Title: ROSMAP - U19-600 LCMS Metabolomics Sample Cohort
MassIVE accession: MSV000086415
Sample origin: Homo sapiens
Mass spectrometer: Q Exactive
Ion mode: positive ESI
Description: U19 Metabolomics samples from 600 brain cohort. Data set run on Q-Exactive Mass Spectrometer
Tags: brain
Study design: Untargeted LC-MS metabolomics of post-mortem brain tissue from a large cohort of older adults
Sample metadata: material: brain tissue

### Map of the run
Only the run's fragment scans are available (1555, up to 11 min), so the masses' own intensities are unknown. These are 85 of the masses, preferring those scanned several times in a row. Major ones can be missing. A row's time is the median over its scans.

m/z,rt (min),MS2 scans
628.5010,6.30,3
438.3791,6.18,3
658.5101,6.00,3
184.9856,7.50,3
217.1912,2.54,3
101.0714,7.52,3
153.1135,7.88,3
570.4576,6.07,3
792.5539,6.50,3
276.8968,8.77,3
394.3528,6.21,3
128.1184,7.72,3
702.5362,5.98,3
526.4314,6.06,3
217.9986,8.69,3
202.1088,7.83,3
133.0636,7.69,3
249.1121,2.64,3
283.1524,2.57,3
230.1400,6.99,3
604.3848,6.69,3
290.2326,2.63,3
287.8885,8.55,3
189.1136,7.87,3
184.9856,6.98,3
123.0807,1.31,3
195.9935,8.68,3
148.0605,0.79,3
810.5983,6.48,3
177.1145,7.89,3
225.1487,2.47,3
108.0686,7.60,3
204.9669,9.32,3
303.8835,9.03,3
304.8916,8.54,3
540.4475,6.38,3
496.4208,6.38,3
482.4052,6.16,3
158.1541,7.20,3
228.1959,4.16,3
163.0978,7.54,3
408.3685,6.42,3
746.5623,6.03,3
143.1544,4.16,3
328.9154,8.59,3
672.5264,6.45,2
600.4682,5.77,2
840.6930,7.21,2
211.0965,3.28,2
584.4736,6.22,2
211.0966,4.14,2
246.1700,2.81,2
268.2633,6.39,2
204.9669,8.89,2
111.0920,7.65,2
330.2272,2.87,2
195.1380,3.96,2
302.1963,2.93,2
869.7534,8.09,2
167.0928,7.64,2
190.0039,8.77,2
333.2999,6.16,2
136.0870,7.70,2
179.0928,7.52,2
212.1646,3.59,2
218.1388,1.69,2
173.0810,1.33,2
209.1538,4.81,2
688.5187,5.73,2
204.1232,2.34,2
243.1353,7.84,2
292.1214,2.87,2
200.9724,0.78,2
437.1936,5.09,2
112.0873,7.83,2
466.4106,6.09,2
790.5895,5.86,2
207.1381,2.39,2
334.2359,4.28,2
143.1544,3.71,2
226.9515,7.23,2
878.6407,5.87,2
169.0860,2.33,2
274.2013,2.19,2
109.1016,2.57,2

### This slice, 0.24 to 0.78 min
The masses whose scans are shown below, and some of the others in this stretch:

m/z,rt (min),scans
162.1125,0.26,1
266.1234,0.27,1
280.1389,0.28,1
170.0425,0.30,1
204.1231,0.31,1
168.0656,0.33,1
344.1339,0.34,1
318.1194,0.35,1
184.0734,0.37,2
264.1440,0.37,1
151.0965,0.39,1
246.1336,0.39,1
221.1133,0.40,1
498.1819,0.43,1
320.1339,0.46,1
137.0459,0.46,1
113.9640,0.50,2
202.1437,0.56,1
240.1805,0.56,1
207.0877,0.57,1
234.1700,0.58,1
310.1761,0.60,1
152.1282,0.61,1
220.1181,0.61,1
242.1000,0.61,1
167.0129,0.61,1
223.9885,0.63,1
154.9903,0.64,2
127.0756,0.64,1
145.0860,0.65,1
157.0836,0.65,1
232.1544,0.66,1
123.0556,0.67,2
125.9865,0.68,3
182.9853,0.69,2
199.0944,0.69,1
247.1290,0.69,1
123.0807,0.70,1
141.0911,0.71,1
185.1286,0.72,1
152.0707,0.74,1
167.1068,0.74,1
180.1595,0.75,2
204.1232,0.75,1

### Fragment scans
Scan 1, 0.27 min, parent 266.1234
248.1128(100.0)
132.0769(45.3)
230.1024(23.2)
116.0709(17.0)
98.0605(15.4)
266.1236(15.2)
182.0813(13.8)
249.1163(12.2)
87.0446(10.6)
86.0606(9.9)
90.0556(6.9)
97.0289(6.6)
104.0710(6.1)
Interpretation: C10H20NO7+; most likely C10H19NO7 as [M+H]+. No structure assigned.
Possible structures for C10H19NO7 [M+H]+ (probability):
- 13% 1-[(3-carboxypropyl)amino]-1-deoxy-fructofuranose, O=C(O)CCCNCC1(O)OC(CO)C(O)C1O
- 5% O=CC(NCCCC(=O)O)C(O)C(O)C(O)CO (in silico)
- 4% O=C(O)CCCNCC(=O)C(O)C(O)C(O)CO
- 78% other
Peaks:
- m/z 86.0606 C4H8NO+
- m/z 87.0446 C4H7O2+
- m/z 90.0556 C3H8NO2+
- m/z 97.0289 C5H5O2+
- m/z 98.0605 C5H8NO+
- m/z 104.0710 C4H10NO2+
- m/z 116.0709 C5H10NO2+
- m/z 182.0813 C9H12NO3+
- m/z 230.1024 C10H16NO5+ loss of 2 H2O
- m/z 248.1128 C10H18NO6+ loss of H2O
- m/z 266.1236 precursor

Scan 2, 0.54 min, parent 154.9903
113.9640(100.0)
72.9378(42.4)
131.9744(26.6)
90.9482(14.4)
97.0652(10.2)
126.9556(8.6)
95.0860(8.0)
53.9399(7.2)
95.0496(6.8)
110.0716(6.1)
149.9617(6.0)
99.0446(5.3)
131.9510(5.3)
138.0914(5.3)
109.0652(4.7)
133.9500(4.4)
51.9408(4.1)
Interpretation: Likely inorganic or metal-containing ion.

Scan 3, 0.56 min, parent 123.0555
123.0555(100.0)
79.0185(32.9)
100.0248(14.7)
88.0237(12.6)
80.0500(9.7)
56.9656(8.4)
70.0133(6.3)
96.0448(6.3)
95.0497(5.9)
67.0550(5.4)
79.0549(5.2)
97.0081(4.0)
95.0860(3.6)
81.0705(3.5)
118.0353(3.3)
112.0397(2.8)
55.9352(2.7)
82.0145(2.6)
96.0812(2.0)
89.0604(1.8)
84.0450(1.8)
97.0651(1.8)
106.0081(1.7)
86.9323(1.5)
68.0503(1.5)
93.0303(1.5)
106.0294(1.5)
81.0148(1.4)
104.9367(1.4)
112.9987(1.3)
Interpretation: Likely Nicotinamide, NC(=O)c1cccnc1 (C6H6N2O, [M+H]+).

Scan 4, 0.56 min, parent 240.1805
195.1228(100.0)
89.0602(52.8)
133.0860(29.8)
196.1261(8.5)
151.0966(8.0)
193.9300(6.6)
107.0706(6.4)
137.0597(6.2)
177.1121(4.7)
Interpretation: Likely 3,6,9,12-Tetraoxatetradecan-1-ol, CCOCCOCCOCCOCCO (C10H22O5, [M+NH4]+). Likely class: Organooxygen compounds.
Possible structures for C10H22O5 [M+NH4]+ (probability):
- 72% 3,6,9,12-Tetraoxatetradecan-1-ol, CCOCCOCCOCCOCCO
- 28% other
Peaks:
- m/z 89.0602 C4H9O2+
- m/z 107.0706 C4H11O3+
- m/z 151.0966 C6H15O4+ loss of C4H11NO
- m/z 177.1121 C8H17O4+
- m/z 195.1228 C8H19O5+ loss of C2H7N

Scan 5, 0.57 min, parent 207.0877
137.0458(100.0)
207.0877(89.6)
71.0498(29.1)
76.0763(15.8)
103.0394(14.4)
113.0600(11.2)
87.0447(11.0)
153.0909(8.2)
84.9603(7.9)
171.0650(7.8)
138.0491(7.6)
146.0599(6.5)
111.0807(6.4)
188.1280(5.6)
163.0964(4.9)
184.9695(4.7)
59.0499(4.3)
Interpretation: C9H11N4O2+; most likely C9H10N4O2 as [M+H]+. No structure assigned.
Possible structures for C9H10N4O2 [M+H]+ (probability):
- 9% CC(=O)CCn1cnc2c(=O)[nH]cnc21 (in silico)
- 5% CC(=O)CCn1cnc2nc[nH]c(=O)c21 (in silico)
- 4% 9-(oxolan-2-yl)-1H-purin-6-one, O=c1[nH]cnc2c1ncn2C1CCCO1
- 3% 9-[(Z)-4-hydroxybut-2-enyl]-1H-purin-6-one, O=c1[nH]cnc2c1ncn2CC=CCO
- 79% other
Peaks:
- m/z 59.0499 C3H7O+
- m/z 71.0498 C4H7O+
- m/z 87.0447 C4H7O2+
- m/z 111.0807 C7H11O+ loss of C2N4O
- m/z 113.0600 C6H9O2+ loss of C3H2N4
- m/z 137.0458 C5H5N4O+ loss of C4H6O
- m/z 207.0877 precursor

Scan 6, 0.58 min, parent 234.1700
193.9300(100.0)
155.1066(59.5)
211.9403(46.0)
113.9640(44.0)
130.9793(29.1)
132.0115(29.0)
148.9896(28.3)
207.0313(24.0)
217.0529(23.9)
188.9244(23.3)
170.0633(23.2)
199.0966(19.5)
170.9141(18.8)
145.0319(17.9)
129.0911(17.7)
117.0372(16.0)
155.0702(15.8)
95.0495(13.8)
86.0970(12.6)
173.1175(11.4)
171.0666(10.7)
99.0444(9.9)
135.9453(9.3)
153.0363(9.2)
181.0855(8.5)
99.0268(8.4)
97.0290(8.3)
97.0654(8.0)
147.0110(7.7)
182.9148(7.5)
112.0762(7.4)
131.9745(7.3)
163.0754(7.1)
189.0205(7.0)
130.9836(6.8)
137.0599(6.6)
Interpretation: Best ion formula, uncertain: C11H24NO4+. A better scan would help confirm this. Some main peaks are unassigned, so the spectrum may be mixed.

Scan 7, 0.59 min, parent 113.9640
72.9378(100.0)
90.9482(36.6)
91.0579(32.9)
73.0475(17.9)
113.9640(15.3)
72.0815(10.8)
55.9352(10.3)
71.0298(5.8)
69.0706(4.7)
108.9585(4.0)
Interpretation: Likely iron adduct ion: FeC2H4NO+.

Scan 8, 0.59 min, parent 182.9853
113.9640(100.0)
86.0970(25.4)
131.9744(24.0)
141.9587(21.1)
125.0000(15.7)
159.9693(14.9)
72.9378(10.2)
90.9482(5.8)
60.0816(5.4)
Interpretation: Likely inorganic or metal-containing ion.

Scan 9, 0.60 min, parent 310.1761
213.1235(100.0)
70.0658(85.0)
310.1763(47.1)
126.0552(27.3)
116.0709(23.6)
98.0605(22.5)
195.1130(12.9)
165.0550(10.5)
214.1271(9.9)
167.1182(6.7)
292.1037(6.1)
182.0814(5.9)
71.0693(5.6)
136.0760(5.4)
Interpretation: [M+H]+ of C15H23N3O4; probably Pro-Pro-Pro, O=C(O)C1CCCN1C(=O)C1CCCN1C(=O)C1CCCN1 or a near isomer. Likely class: Polypeptides.
Peaks:
- m/z 70.0658 C4H8N+
- m/z 98.0605 C5H8NO+
- m/z 116.0709 C5H10NO2+
- m/z 126.0552 C6H8NO2+
- m/z 136.0760 C8H10NO+
- m/z 165.0550 C9H9O3+
- m/z 167.1182 C9H15N2O+
- m/z 182.0814 C9H12NO3+
- m/z 195.1130 C10H15N2O2+
- m/z 213.1235 C10H17N2O3+ loss of C5H7NO
- m/z 310.1763 precursor

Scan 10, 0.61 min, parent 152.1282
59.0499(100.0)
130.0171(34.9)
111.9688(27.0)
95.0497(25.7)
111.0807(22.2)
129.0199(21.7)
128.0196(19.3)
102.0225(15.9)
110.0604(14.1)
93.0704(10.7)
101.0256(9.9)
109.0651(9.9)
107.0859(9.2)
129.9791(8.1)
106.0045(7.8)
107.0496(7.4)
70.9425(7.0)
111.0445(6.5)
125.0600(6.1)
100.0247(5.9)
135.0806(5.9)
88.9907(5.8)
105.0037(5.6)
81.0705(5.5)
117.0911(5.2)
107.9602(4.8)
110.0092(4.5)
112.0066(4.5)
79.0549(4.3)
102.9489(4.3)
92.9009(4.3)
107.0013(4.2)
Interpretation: C6H18NO3+; most likely C6H14O3 as [M+NH4]+. No structure assigned. Some main peaks are unassigned, so the spectrum may be mixed.

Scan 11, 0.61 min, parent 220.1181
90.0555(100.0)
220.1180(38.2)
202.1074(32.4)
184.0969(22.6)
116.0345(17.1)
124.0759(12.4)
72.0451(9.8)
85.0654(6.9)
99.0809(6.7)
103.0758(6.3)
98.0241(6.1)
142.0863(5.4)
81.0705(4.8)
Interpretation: Level 2: pantothenic acid | C9H17NO5 | [M+H]+ | CC(C)(CO)C(O)C(=O)NCCC(=O)O.
Peaks:
- m/z 72.0451 C3H6NO+
- m/z 85.0654 C5H9O+
- m/z 90.0555 C3H8NO2+
- m/z 98.0241 C4H4NO2+
- m/z 103.0758 C5H11O2+
- m/z 116.0345 C4H6NO3+
- m/z 124.0759 C7H10NO+
- m/z 142.0863 C7H12NO2+ loss of C2H6O3
- m/z 184.0969 C9H14NO3+ loss of 2 H2O
- m/z 202.1074 C9H16NO4+ loss of H2O
- m/z 220.1180 precursor

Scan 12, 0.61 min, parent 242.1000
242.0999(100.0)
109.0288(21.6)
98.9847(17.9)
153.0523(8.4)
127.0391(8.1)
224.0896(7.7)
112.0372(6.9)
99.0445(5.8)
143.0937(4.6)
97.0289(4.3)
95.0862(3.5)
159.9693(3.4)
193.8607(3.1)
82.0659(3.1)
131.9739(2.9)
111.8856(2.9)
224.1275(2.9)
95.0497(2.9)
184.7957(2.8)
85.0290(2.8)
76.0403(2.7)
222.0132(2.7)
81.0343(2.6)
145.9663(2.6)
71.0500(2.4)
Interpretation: Comes out with scan 11, and the two masses fit one molecule, C9H17NO5, as [M+H]+ there and [M+Na]+ here. Likely pantothenic acid, CC(C)(CO)C(O)C(=O)NCCC(=O)O (C9H17NO5, [M+Na]+).
Possible structures for C9H17NO5 [M+Na]+ (probability):
- 76% pantothenic acid, CC(C)(CO)C(O)C(=O)NCCC(=O)O
- 24% other
Peaks:
- m/z 71.0500 C4H7O+
- m/z 76.0403 C2H6NO2+
- m/z 81.0343 C5H5O+
- m/z 82.0659 C5H8N+
- m/z 85.0290 C4H5O2+
- m/z 95.0497 C6H7O+
- m/z 95.0862 C7H11+
- m/z 97.0289 C5H5O2+
- m/z 99.0445 C5H7O2+
- m/z 109.0288 C6H5O2+
- m/z 112.0372 C3H7NNaO2+
- m/z 127.0391 C6H7O3+
- m/z 153.0523 C6H10NaO3+ loss of C3H7NO2
- m/z 224.0896 C9H15NNaO4+ loss of H2O
- m/z 242.0999 precursor

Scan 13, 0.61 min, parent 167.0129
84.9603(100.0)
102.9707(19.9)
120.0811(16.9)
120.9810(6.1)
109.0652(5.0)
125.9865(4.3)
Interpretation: Likely inorganic or metal-containing ion.

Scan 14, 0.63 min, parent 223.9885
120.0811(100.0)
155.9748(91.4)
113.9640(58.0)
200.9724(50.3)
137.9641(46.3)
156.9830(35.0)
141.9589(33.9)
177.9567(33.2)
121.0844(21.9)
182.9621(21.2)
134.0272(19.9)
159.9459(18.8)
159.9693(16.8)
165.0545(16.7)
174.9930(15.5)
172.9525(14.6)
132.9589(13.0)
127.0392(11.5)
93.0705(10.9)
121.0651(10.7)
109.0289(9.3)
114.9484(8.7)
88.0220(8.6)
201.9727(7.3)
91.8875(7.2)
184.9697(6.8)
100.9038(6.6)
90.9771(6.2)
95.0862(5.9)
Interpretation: Likely inorganic or metal-containing ion.

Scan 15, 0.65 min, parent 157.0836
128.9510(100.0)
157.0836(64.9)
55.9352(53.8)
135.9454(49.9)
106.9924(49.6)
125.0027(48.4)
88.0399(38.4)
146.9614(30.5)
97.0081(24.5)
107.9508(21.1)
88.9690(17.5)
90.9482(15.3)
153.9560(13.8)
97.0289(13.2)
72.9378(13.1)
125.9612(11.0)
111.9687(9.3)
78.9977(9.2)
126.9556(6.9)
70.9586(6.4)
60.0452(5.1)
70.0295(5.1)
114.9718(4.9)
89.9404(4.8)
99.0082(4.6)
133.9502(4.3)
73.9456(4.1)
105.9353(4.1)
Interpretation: Elutes with scan 10, and together they fit one molecule, C6H14O3, as [M+NH4]+ there and [M+Na]+ here. The ion is then C6H14NaO3+.

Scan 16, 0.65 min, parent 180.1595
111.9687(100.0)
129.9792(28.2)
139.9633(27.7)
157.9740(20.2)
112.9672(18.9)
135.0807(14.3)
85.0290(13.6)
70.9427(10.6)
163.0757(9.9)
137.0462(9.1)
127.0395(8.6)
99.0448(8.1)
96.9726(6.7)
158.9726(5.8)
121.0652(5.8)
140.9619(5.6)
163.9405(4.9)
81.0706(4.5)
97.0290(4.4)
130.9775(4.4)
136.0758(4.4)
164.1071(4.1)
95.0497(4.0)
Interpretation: Likely inorganic or metal-containing ion. A better scan would help confirm this.

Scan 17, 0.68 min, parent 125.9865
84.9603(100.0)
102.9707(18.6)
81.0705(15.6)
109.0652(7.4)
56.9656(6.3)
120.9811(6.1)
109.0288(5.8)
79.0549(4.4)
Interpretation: Likely calcium adduct ion: CaC3H4NO2+.

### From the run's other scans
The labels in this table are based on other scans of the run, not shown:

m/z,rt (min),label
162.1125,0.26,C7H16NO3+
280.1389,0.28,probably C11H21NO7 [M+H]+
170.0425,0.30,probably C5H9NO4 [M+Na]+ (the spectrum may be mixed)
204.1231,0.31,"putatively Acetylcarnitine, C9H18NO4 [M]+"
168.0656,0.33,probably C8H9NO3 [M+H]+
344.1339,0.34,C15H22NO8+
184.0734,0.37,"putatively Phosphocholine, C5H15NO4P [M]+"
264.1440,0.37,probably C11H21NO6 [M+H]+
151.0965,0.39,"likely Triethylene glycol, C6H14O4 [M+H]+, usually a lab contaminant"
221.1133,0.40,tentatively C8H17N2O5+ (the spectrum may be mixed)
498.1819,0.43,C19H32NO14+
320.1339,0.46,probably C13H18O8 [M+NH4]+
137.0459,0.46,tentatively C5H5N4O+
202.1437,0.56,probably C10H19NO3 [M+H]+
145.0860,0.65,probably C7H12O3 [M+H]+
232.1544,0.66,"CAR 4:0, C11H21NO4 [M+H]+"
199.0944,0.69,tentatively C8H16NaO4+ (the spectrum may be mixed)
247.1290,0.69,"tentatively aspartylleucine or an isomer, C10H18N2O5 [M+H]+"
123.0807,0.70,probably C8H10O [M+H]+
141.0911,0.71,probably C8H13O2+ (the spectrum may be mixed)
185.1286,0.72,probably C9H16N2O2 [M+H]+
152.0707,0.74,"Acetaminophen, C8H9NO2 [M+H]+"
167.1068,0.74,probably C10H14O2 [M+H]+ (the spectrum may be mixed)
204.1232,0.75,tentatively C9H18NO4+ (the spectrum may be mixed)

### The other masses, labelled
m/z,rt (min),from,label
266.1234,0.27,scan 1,probably C10H19NO7 [M+H]+
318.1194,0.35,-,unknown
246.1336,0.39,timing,probably [M+H-H2O]+ of the molecule that gives 264.1440 (C11H21NO6)
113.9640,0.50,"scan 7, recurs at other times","probably an iron adduct ion (perhaps background, or a peak's tail)"
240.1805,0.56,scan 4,"likely 3,6,9,12-Tetraoxatetradecan-1-ol, C10H22O5 [M+NH4]+, usually a lab contaminant"
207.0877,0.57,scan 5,probably C9H10N4O2 [M+H]+
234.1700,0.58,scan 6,tentatively C11H24NO4+ (the spectrum may be mixed)
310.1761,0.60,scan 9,"likely Pro-Pro-Pro or an isomer, C15H23N3O4 [M+H]+"
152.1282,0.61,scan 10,probably C6H14O3 [M+NH4]+ (the spectrum may be mixed)
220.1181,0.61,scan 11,"putatively pantothenic acid, C9H17NO5 [M+H]+"
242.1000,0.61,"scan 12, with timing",probably [M+Na]+ of the molecule that gives 220.1181 (putatively pantothenic acid)
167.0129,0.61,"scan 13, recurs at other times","probably an inorganic or metal-containing ion (perhaps background, or a peak's tail)"
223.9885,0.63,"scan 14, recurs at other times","probably an inorganic or metal-containing ion (perhaps background, or a peak's tail)"
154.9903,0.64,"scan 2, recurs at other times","probably an inorganic or metal-containing ion (perhaps background, or a peak's tail)"
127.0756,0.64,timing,probably [M+H-H2O]+ of the molecule that gives 145.0860 (C7H12O3)
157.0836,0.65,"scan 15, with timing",probably [M+Na]+ of the molecule that gives 152.1282 (C6H14O3)
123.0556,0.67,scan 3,"likely Nicotinamide, C6H6N2O [M+H]+"
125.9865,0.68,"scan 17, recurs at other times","probably a calcium adduct ion (perhaps background, or a peak's tail)"
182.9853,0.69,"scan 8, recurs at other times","probably an inorganic or metal-containing ion (perhaps background, or a peak's tail)"
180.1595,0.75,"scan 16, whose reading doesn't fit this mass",unknown

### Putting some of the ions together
- At 0.37 min, 2 masses probably come from one molecule, C11H21NO6: 264.1440 [M+H]+ and 246.1336 [M+H-H2O]+.
- At 0.61 min, 2 masses probably come from one molecule, C6H14O3: 152.1282 [M+NH4]+ and 157.0836 [M+Na]+.
- At 0.61 min, 2 masses probably come from one molecule, putatively pantothenic acid (C9H17NO5): 220.1181 [M+H]+ and 242.1000 [M+Na]+.
- At 0.65 min, 2 masses probably come from one molecule, C7H12O3: 145.0860 [M+H]+ and 127.0756 [M+H-H2O]+.